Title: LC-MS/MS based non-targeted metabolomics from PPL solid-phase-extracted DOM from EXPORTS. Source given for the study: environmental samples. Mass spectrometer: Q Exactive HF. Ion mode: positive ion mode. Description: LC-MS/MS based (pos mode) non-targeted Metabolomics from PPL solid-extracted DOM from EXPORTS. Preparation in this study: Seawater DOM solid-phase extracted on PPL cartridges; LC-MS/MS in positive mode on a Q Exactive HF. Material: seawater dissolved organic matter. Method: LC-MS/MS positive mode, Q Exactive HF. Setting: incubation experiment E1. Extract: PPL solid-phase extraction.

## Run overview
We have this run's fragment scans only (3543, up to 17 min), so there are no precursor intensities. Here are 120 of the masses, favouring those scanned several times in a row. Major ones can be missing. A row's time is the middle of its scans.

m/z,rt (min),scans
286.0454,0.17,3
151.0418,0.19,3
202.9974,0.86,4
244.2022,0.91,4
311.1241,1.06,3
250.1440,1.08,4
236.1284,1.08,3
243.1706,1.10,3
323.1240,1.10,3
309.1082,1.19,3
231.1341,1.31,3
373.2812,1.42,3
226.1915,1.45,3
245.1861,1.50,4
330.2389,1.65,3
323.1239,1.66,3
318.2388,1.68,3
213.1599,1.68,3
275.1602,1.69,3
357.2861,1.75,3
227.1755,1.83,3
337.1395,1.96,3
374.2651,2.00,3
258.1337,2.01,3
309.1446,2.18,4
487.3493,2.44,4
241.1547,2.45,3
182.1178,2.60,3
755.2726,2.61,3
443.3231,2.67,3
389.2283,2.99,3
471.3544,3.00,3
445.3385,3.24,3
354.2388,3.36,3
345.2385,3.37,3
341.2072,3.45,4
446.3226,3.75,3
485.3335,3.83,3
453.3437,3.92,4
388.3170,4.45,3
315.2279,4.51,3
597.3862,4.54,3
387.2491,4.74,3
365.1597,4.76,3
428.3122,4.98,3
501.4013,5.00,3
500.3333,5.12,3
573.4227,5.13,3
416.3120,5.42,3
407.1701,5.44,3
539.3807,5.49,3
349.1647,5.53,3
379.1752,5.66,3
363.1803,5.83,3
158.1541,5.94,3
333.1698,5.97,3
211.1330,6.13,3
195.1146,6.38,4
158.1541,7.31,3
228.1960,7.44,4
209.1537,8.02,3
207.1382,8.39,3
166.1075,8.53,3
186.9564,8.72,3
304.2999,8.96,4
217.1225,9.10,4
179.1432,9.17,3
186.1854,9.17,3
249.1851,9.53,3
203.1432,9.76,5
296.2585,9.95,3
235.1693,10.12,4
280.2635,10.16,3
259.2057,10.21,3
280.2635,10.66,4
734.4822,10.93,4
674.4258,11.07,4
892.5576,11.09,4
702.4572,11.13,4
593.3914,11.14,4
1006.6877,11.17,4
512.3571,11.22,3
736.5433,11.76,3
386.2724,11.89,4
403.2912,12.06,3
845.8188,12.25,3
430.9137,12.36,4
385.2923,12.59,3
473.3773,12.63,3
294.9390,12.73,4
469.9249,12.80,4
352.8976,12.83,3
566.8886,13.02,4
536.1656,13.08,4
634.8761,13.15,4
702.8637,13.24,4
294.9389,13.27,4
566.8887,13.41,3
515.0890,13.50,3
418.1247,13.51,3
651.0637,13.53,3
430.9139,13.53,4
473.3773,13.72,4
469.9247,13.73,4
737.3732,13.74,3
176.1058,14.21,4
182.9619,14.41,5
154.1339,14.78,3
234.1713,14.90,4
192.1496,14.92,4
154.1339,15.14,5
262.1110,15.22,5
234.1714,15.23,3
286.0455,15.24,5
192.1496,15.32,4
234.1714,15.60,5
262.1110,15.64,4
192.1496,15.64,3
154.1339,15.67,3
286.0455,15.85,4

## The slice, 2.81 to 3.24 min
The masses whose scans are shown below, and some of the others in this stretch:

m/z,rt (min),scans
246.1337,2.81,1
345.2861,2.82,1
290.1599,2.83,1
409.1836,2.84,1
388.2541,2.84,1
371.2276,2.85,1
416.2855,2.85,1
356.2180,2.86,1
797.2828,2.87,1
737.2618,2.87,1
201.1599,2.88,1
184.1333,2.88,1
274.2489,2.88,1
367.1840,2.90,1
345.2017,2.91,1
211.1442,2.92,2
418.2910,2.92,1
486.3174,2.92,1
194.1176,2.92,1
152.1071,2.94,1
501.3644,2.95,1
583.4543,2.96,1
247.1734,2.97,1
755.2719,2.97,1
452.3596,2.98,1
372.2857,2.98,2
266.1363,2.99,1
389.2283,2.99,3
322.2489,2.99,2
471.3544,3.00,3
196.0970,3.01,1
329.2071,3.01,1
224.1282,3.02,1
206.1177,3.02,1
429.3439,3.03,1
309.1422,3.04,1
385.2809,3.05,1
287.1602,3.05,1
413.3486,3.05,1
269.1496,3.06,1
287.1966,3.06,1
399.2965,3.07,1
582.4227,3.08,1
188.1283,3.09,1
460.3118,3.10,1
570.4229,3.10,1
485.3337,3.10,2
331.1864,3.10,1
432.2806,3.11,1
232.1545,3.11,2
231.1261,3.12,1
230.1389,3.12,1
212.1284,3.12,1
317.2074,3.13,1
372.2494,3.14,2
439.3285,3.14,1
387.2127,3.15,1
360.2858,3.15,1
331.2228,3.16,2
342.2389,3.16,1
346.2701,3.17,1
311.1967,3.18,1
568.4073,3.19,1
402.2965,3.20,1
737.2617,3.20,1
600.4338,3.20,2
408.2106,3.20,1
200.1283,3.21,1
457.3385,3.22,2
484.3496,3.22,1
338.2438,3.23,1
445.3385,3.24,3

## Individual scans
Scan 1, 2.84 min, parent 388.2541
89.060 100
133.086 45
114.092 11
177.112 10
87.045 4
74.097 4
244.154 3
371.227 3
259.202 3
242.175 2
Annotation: Likely Octaethylene glycol, OCCOCCOCCOCCOCCOCCOCCOCCO (C16H34O9, [M+NH4]+). Likely class: Organooxygen compounds.
Possible structures for C16H34O9 [M+NH4]+ (probability): Octaethylene glycol, OCCOCCOCCOCCOCCOCCOCCOCCO: 0.90 | none of these: 0.10
Peaks: 87.045 C4H7O2+ | 89.060 C4H9O2+ (*CCOCCO) | 133.086 C6H13O3+ (*CCOCCOCCO) | 177.112 C8H17O4+ (*CCOCCOCCOCCO)

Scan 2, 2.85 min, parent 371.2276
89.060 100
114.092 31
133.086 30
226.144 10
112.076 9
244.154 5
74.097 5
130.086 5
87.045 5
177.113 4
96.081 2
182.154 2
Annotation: Elutes with scan 1, and the two masses fit one molecule, C16H34O9, as [M+NH4]+ there and [M+H]+ here. Likely Octaethylene glycol, OCCOCCOCCOCCOCCOCCOCCOCCO (C16H34O9, [M+H]+). Likely class: Organooxygen compounds.
Possible structures for C16H34O9 [M+H]+ (probability): Octaethylene glycol, OCCOCCOCCOCCOCCOCCOCCOCCO: 0.85 | none of these: 0.15
Peaks: 87.045 C4H7O2+ | 89.060 C4H9O2+ (*CCOCCO) | 133.086 C6H13O3+ (*CCOCCOCCO) | 177.113 C8H17O4+ (*CCOCCOCCOCCO)

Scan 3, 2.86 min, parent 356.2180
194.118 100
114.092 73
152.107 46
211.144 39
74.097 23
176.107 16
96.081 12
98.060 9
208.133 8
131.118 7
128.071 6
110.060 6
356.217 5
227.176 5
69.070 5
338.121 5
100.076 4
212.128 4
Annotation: Ion formula C17H30N3O5+; adduct and structure open. This ion alone may not settle the call.
Peaks: 69.070 C5H9+ | 74.097 C4H12N+ | 96.081 C6H10N+ | 98.060 C5H8NO+ | 100.076 C5H10NO+ | 110.060 C6H8NO+ | 114.092 C6H12NO+ | 128.071 C6H10NO2+ | 131.118 C6H15N2O+ | 152.107 C9H14NO+ | 176.107 C11H14NO+ | 194.118 C11H16NO2+ | 208.133 C12H18NO2+ | 211.144 C11H19N2O2+ | 227.176 C12H23N2O2+ | 356.217 precursor

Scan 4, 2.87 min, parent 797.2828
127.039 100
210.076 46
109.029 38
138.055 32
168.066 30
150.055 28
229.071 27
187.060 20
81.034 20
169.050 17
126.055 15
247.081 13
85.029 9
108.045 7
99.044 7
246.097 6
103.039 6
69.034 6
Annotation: Tentative composition C32H49N2O21+.
Peaks: 69.034 C4H5O+ | 81.034 C5H5O+ | 85.029 C4H5O2+ | 99.044 C5H7O2+ | 103.039 C4H7O3+ | 108.045 C6H6NO+ | 109.029 C6H5O2+ | 126.055 C6H8NO2+ | 127.039 C6H7O3+ | 138.055 C7H8NO2+ | 150.055 C8H8NO2+ | 168.066 C8H10NO3+ | 169.050 C8H9O4+ | 187.060 C8H11O5+ | 210.076 C10H12NO4+ | 229.071 C10H13O6+ | 246.097 C10H16NO6+

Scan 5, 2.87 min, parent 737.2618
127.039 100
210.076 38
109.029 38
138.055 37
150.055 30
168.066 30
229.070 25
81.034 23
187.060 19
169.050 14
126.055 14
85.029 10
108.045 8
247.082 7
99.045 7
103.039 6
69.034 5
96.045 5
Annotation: By mass alone: 168.066 C8H10NO3+, 150.055 C8H8NO2+, 138.055 C7H8NO2+, 127.039 C6H7O3+, 126.055 C6H8NO2+, 109.029 C6H5O2+, 108.045 C6H6NO+, 103.039 C4H7O3+, 99.045 C5H7O2+, 85.029 C4H5O2+, 81.034 C5H5O+, 69.034 C4H5O+. Formula: undetermined. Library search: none.

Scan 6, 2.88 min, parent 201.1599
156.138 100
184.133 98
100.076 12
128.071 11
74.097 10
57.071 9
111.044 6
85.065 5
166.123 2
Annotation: C10H21N2O2+; most likely C10H20N2O2 as [M+H]+. No structure assigned. Likely class: Fatty Acyls.
Possible structures for C10H20N2O2 [M+H]+ (probability): N'-butylhexanediamide, CCCCNC(=O)CCCCC(N)=O: 0.27 | none of these: 0.73
Peaks: 57.071 C4H9+ | 74.097 C4H12N+ | 85.065 C5H9O+ | 100.076 C5H10NO+ | 128.071 C6H10NO2+ | 156.138 C9H18NO+ | 184.133 C10H18NO2+

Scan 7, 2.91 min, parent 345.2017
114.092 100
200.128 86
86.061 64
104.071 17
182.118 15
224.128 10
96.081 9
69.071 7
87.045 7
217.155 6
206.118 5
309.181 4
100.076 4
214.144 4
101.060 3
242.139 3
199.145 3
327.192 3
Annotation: C16H29N2O6+; most likely C16H28N2O6 as [M+H]+. No structure assigned. Likely class: Carboxylic acids and derivatives.
Possible structures for C16H28N2O6 [M+H]+ (probability): O=C(O)CCCCC(=O)NCCCCCC(=O)NCCCC(=O)O (in silico): 0.17 | none of these: 0.83
Peaks: 69.071 C5H9+ | 86.061 C4H8NO+ | 87.045 C4H7O2+ | 96.081 C6H10N+ | 104.071 C4H10NO2+ | 114.092 C6H12NO+ | 182.118 C10H16NO2+ | 200.128 C10H18NO3+ | 217.155 C10H21N2O3+ | 224.128 C12H18NO3+

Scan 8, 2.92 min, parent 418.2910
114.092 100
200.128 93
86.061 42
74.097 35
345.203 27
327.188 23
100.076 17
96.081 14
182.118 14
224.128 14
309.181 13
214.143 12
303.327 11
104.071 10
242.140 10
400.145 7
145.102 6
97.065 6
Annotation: By mass alone: 145.102 C11H13+, 114.092 C6H12NO+, 104.071 C4H10NO2+, 100.076 C5H10NO+, 96.081 C6H10N+, 86.061 C4H8NO+, 74.097 C4H12N+. Ranked ion formulas (unconfirmed): C20H40N3O6+, score 0.49. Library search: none.

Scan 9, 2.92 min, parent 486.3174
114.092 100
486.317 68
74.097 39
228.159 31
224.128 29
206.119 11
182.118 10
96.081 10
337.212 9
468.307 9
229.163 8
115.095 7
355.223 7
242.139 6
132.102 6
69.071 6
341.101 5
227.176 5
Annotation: Likely O=C(O)CCCCCNC(=O)CCCCCNC(=O)CCCCCNC(=O)CCCCC(=O)O (C24H43N3O7, [M+H]+).
Possible structures for C24H43N3O7 [M+H]+ (probability): O=C(O)CCCCCNC(=O)CCCCCNC(=O)CCCCCNC(=O)CCCCC(=O)O: 0.72 | none of these: 0.28
Peaks: 69.071 C5H9+ | 74.097 C4H12N+ | 96.081 C6H10N+ | 114.092 C6H12NO+ | 132.102 C6H14NO2+ (*NCCCCCC(=O)O) | 182.118 C10H16NO2+ | 206.119 C12H16NO2+ | 227.176 C12H23N2O2+ | 242.139 C12H20NO4+ (*C(=O)CCCCCNC(=O)CCCCC(=O)O) | 486.317 precursor

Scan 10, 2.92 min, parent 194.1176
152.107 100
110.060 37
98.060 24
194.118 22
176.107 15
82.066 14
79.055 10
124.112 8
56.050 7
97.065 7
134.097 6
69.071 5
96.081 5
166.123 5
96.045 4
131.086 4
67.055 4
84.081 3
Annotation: Ion formula C11H16NO2+; adduct and structure open.
Peaks: 56.050 C3H6N+ | 69.071 C5H9+ | 79.055 C6H7+ | 82.066 C5H8N+ | 96.045 C5H6NO+ | 96.081 C6H10N+ | 97.065 C6H9O+ | 98.060 C5H8NO+ | 110.060 C6H8NO+ | 124.112 C8H14N+ | 134.097 C9H12N+ | 152.107 C9H14NO+ | 166.123 C10H16NO+ | 176.107 C11H14NO+ | 194.118 precursor

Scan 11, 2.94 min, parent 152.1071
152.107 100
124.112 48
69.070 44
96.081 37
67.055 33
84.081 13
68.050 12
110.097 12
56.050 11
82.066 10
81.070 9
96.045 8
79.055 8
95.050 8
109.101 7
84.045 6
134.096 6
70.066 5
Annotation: Ion formula C9H14NO+; adduct and structure open.
Peaks: 56.050 C3H6N+ | 67.055 C5H7+ | 68.050 C4H6N+ | 69.070 C5H9+ | 70.066 C4H8N+ | 79.055 C6H7+ | 81.070 C6H9+ | 82.066 C5H8N+ | 84.045 C4H6NO+ | 84.081 C5H10N+ | 95.050 C6H7O+ | 96.045 C5H6NO+ | 96.081 C6H10N+ | 109.101 C8H13+ | 110.097 C7H12N+ | 124.112 C8H14N+ | 134.096 C9H12N+ | 152.107 precursor

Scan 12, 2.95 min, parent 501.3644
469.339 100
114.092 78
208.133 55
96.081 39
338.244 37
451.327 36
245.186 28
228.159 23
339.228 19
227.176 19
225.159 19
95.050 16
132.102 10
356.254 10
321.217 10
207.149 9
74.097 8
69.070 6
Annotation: Tentative composition C25H49N4O6+.
Peaks: 69.070 C5H9+ | 74.097 C4H12N+ | 95.050 C6H7O+ | 96.081 C6H10N+ | 114.092 C6H12NO+ | 132.102 C6H14NO2+ | 207.149 C12H19N2O+ | 208.133 C12H18NO2+ | 227.176 C12H23N2O2+ | 245.186 C12H25N2O3+ | 339.228 C18H31N2O4+ | 469.339 C24H45N4O5+

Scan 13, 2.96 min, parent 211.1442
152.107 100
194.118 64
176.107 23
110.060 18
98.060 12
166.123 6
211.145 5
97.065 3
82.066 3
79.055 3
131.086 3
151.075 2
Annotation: Ion formula C11H19N2O2+; adduct and structure open.
Peaks: 98.060 C5H8NO+ | 110.060 C6H8NO+ | 152.107 C9H14NO+ | 166.123 C10H16NO+ | 176.107 C11H14NO+ | 194.118 C11H16NO2+ | 211.145 precursor

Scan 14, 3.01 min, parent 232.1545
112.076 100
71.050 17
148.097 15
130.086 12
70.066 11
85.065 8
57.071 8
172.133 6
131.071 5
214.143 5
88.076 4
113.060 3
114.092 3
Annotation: Ion formula C11H22NO4+; adduct and structure open.
Peaks: 57.071 C4H9+ | 70.066 C4H8N+ | 71.050 C4H7O+ | 85.065 C5H9O+ | 88.076 C4H10NO+ | 112.076 C6H10NO+ | 130.086 C6H12NO2+ | 131.071 C6H11O3+ | 148.097 C6H14NO3+ | 172.133 C9H18NO2+

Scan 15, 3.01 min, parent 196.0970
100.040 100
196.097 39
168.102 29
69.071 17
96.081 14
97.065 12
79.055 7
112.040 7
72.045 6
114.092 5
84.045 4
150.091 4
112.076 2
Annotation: Ion formula C10H14NO3+; adduct and structure open.
Peaks: 69.071 C5H9+ | 72.045 C3H6NO+ | 79.055 C6H7+ | 84.045 C4H6NO+ | 96.081 C6H10N+ | 97.065 C6H9O+ | 100.040 C4H6NO2+ | 112.040 C5H6NO2+ | 114.092 C6H12NO+ | 168.102 C9H14NO2+ | 196.097 precursor

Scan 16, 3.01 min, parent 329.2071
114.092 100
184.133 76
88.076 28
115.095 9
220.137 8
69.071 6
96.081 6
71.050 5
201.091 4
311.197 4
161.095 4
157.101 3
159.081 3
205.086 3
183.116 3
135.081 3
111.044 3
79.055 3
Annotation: Tentative composition C16H29N2O5+. This ion alone may not settle the call.
Peaks: 69.071 C5H9+ | 71.050 C4H7O+ | 88.076 C4H10NO+ | 96.081 C6H10N+ | 114.092 C6H12NO+ | 184.133 C10H18NO2+ | 201.091 C13H13O2+ | 311.197 C16H27N2O4+

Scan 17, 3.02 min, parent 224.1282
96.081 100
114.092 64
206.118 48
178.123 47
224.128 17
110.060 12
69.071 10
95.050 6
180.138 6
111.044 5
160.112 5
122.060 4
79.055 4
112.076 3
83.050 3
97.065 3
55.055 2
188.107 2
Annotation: Ion formula C12H18NO3+; adduct and structure open.
Peaks: 69.071 C5H9+ | 95.050 C6H7O+ | 96.081 C6H10N+ | 110.060 C6H8NO+ | 111.044 C6H7O2+ | 114.092 C6H12NO+ | 160.112 C11H14N+ | 178.123 C11H16NO+ | 180.138 C11H18NO+ | 206.118 C12H16NO2+ | 224.128 precursor

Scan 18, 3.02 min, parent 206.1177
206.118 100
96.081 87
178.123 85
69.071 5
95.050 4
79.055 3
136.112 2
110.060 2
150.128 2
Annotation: Ion formula C12H16NO2+; adduct and structure open.
Peaks: 69.071 C5H9+ | 95.050 C6H7O+ | 96.081 C6H10N+ | 178.123 C11H16NO+ | 206.118 precursor

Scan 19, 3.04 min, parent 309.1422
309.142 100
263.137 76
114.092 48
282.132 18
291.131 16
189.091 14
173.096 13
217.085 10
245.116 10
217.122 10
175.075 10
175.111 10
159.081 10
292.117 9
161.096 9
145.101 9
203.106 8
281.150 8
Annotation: Ion formula C13H22N2NaO5+; adduct and structure open. This ion alone may not settle the call.
Peaks: 114.092 C6H12NO+ | 145.101 C11H13+ | 159.081 C11H11O+ | 161.096 C11H13O+ | 173.096 C12H13O+ | 175.075 C11H11O2+ | 189.091 C12H13O2+ | 203.106 C11H16NaO2+ | 263.137 C12H20N2NaO3+ | 282.132 C12H21NNaO5+ | 292.117 C13H19NNaO5+ | 309.142 precursor

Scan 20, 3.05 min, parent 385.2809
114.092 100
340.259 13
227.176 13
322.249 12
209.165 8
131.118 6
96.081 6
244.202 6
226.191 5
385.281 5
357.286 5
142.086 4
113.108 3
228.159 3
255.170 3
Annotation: C19H37N4O4+; most likely C19H36N4O4 as [M+H]+. No structure assigned. Likely class: Carboxylic acids and derivatives.
Possible structures for C19H36N4O4 [M+H]+ (probability): NC(=O)CCCCCNC(=O)CCCCCNC(=O)CCCCCNC=O (in silico): 0.13 | none of these: 0.87
Peaks: 96.081 C6H10N+ | 114.092 C6H12NO+ | 131.118 C6H15N2O+ | 209.165 C12H21N2O+ | 226.191 C12H24N3O+ | 227.176 C12H23N2O2+ | 244.202 C12H26N3O2+ | 357.286 C18H37N4O3+ | 385.281 precursor

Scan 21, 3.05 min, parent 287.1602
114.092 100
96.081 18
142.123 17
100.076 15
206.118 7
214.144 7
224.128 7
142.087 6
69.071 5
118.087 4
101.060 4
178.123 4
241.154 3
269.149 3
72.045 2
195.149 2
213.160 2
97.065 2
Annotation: Ion formula C13H23N2O5+; adduct and structure open.
Peaks: 69.071 C5H9+ | 96.081 C6H10N+ | 100.076 C5H10NO+ | 114.092 C6H12NO+ | 118.087 C5H12NO2+ | 142.087 C7H12NO2+ | 142.123 C8H16NO+ | 206.118 C12H16NO2+ | 214.144 C11H20NO3+ | 224.128 C12H18NO3+

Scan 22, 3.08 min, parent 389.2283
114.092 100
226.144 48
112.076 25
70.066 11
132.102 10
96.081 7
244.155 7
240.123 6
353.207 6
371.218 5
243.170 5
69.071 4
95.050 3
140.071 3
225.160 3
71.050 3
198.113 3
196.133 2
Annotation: C18H33N2O7+; most likely C18H32N2O7 as [M+H]+. No structure assigned.
Peaks: 69.071 C5H9+ | 70.066 C4H8N+ | 96.081 C6H10N+ | 112.076 C6H10NO+ | 114.092 C6H12NO+ | 132.102 C6H14NO2+ | 226.144 C12H20NO3+ | 240.123 C12H18NO4+ | 243.170 C12H23N2O3+ | 244.155 C12H22NO4+

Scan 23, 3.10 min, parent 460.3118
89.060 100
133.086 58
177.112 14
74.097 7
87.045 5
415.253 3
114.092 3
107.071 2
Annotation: Tentative composition C20H46NO10+.
Possible structures for C20H42O10 [M+NH4]+ (probability): CC(C)(C)OOCCOCCOCCOCCOCCOCCOCCOCCO (in silico): 0.10 | PEG-10EO, CCOCCOCCOCCOCCOCCOCCOCCOCCOCCO: 0.04 | none of these: 0.86
Peaks: 87.045 C4H7O2+ | 89.060 C4H9O2+ | 133.086 C6H13O3+ | 177.112 C8H17O4+

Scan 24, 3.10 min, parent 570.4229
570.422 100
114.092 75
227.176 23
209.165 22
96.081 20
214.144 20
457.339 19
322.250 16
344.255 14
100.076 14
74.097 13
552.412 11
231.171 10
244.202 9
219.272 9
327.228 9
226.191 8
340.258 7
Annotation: C29H56N5O6+; most likely C29H55N5O6 as [M+H]+. No structure assigned.
Peaks: 74.097 C4H12N+ | 96.081 C6H10N+ | 100.076 C5H10NO+ | 114.092 C6H12NO+ | 209.165 C12H21N2O+ | 214.144 C11H20NO3+ | 226.191 C12H24N3O+ | 227.176 C12H23N2O2+ | 231.171 C11H23N2O3+ | 244.202 C12H26N3O2+ | 322.250 C18H32N3O2+ | 327.228 C15H29N5O3+• | 344.255 C17H34N3O4+ | 457.339 C23H45N4O5+ | 570.422 precursor

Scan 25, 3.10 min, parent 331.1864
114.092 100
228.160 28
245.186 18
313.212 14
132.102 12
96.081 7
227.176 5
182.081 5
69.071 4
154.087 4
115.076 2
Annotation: Tentative composition C15H27N2O6+.
Possible structures for C15H26N2O6 [M+H]+ (probability): CC(C)C(=O)NCCCCCC(=O)NC(CCC(=O)O)C(=O)O: 0.13 | none of these: 0.87
Peaks: 96.081 C6H10N+ | 114.092 C6H12NO+ | 132.102 C6H14NO2+ | 182.081 C9H12NO3+ | 227.176 C12H23N2O2+ | 228.160 C12H22NO3+ | 245.186 C12H25N2O3+

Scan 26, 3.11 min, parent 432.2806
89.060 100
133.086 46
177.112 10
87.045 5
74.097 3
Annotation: Likely Nonaethylene glycol, OCCOCCOCCOCCOCCOCCOCCOCCOCCO (C18H38O10, [M+NH4]+). Likely class: Organooxygen compounds.
Possible structures for C18H38O10 [M+NH4]+ (probability): Nonaethylene glycol, OCCOCCOCCOCCOCCOCCOCCOCCOCCO: 0.87 | none of these: 0.13
Peaks: 87.045 C4H7O2+ | 89.060 C4H9O2+ (*CCOCCO) | 133.086 C6H13O3+ (*CCOCCOCCO) | 177.112 C8H17O4+ (*CCOCCOCCOCCO)

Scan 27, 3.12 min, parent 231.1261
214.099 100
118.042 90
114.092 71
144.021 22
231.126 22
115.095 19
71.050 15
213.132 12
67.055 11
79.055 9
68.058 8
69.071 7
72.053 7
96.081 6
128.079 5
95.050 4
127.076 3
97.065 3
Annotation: Precursor loses NH3 to 214.099. By mass alone: 114.092 C6H12NO+, 96.081 C6H10N+, 79.055 C6H7+, 71.050 C4H7O+, 69.071 C5H9+, 67.055 C5H7+. Ranked ion formulas (unconfirmed): C11H20ClN2O+, score 0.12. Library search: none.

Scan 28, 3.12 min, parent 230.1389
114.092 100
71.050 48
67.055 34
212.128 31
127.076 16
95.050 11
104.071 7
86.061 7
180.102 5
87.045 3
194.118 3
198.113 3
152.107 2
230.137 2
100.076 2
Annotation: C11H20NO4+; most likely C11H19NO4 as [M+H]+. No structure assigned.
Possible structures for C11H19NO4 [M+H]+ (probability): CC(=O)CCC(=O)NCCCCCC(=O)O (in silico): 0.12 | none of these: 0.88
Peaks: 67.055 C5H7+ | 71.050 C4H7O+ | 86.061 C4H8NO+ | 95.050 C6H7O+ | 104.071 C4H10NO2+ | 114.092 C6H12NO+ | 127.076 C7H11O2+ | 180.102 C10H14NO2+ | 212.128 C11H18NO3+ | 230.137 precursor

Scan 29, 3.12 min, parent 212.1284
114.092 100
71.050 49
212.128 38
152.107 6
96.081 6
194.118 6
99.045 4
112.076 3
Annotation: Ion formula C11H18NO3+; adduct and structure open.
Peaks: 71.050 C4H7O+ | 96.081 C6H10N+ | 99.045 C5H7O2+ | 114.092 C6H12NO+ | 152.107 C9H14NO+ | 194.118 C11H16NO2+ | 212.128 precursor

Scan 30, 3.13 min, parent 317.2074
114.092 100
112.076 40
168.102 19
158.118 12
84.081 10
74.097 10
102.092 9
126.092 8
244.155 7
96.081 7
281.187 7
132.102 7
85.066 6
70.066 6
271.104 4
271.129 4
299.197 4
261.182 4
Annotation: C15H29N2O5+; most likely C15H28N2O5 as [M+H]+. No structure assigned.
Peaks: 70.066 C4H8N+ | 74.097 C4H12N+ | 84.081 C5H10N+ | 85.066 C5H9O+ | 96.081 C6H10N+ | 102.092 C5H12NO+ | 112.076 C6H10NO+ | 114.092 C6H12NO+ | 126.092 C7H12NO+ | 132.102 C6H14NO2+ | 158.118 C8H16NO2+ | 168.102 C9H14NO2+ | 244.155 C12H22NO4+ | 281.187 C15H25N2O3+ | 299.197 C15H27N2O4+

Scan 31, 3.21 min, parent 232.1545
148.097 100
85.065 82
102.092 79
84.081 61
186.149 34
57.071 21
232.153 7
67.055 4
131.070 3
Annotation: Ion formula C11H22NO4+; adduct and structure open. Likely class: Carboxylic acids and derivatives.
Peaks: 57.071 C4H9+ | 84.081 C5H10N+ | 85.065 C5H9O+ | 102.092 C5H12NO+ | 148.097 C6H14NO3+ | 186.149 C10H20NO2+ | 232.153 precursor

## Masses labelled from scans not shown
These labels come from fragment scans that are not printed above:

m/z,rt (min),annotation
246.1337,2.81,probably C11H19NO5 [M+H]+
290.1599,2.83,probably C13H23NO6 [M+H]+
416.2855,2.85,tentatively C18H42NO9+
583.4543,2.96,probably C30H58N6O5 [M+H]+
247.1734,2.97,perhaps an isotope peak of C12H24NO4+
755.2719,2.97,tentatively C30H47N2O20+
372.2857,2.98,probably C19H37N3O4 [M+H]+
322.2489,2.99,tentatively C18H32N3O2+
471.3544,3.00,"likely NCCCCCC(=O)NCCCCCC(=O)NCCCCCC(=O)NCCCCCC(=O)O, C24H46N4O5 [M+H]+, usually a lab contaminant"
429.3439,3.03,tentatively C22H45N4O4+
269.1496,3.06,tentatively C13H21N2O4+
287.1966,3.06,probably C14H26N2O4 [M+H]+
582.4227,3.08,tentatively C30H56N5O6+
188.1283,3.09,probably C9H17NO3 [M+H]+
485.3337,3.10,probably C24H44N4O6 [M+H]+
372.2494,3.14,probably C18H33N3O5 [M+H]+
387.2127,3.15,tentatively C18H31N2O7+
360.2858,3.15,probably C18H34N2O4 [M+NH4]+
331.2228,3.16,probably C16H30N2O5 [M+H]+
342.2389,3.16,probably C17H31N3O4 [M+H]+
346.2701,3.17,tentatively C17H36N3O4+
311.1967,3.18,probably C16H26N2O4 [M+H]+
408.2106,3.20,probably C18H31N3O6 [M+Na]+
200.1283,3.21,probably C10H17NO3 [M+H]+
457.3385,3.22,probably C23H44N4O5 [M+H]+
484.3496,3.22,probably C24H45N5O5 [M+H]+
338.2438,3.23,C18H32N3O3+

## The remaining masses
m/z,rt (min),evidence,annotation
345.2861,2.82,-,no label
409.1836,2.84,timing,"probably [M+K]+ of the molecule that gives 371.2276 (likely Octaethylene glycol), usually a lab contaminant"
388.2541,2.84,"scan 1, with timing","probably [M+NH4]+ of the molecule that gives 371.2276 (likely Octaethylene glycol), usually a lab contaminant"
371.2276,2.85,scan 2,"likely Octaethylene glycol, C16H34O9 [M+H]+, usually a lab contaminant"
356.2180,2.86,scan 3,probably C17H30N3O5+
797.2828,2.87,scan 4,tentatively C32H49N2O21+
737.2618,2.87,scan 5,no label
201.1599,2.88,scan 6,probably C10H20N2O2 [M+H]+
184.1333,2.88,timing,probably [M+H-NH3]+ of the molecule that gives 201.1599 (C10H20N2O2)
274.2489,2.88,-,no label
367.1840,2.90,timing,probably [M+Na]+ of the molecule that gives 345.2017 (C16H28N2O6)
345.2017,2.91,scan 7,probably C16H28N2O6 [M+H]+
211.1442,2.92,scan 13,C11H19N2O2+
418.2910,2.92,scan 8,no label
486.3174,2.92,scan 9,"likely O=C(O)CCCCCNC(=O)CCCCCNC(=O)CCCCCNC(=O)CCCCC(=O)O, C24H43N3O7 [M+H]+, usually a lab contaminant"
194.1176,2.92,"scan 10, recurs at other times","C11H16NO2+ (perhaps background, or a peak's tail)"
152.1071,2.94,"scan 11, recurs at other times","C9H14NO+ (perhaps background, or a peak's tail)"
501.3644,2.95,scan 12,tentatively C25H49N4O6+
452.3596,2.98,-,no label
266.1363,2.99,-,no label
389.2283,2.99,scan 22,probably C18H32N2O7 [M+H]+
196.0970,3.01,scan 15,C10H14NO3+
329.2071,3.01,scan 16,tentatively C16H29N2O5+
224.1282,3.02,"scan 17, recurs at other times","C12H18NO3+ (perhaps background, or a peak's tail)"
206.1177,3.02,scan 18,C12H16NO2+
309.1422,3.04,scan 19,probably C13H22N2NaO5+
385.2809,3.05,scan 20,probably C19H36N4O4 [M+H]+
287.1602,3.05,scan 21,C13H23N2O5+
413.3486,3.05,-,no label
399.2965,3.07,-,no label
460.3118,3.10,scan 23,tentatively C20H46NO10+
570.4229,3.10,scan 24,probably C29H55N5O6 [M+H]+
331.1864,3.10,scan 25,tentatively C15H27N2O6+
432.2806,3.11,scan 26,"likely Nonaethylene glycol, C18H38O10 [M+NH4]+, usually a lab contaminant"
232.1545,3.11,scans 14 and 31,C11H22NO4+
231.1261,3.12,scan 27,no label
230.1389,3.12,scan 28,probably C11H19NO4 [M+H]+
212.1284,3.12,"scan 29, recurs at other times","C11H18NO3+ (perhaps background, or a peak's tail)"
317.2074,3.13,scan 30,probably C15H28N2O5 [M+H]+
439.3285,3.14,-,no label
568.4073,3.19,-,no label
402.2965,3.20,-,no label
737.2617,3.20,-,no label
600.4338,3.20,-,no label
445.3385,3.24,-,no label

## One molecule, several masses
- At 2.85 min, 3 masses probably come from one molecule, likely Octaethylene glycol (C16H34O9), usually a lab contaminant: 371.2276 [M+H]+, 388.2541 [M+NH4]+ and 409.1836 [M+K]+.
- At 2.88 min, 2 masses probably come from one molecule, C10H20N2O2: 201.1599 [M+H]+ and 184.1333 [M+H-NH3]+.
- At 2.91 min, 2 masses probably come from one molecule, C16H28N2O6: 345.2017 [M+H]+ and 367.1840 [M+Na]+.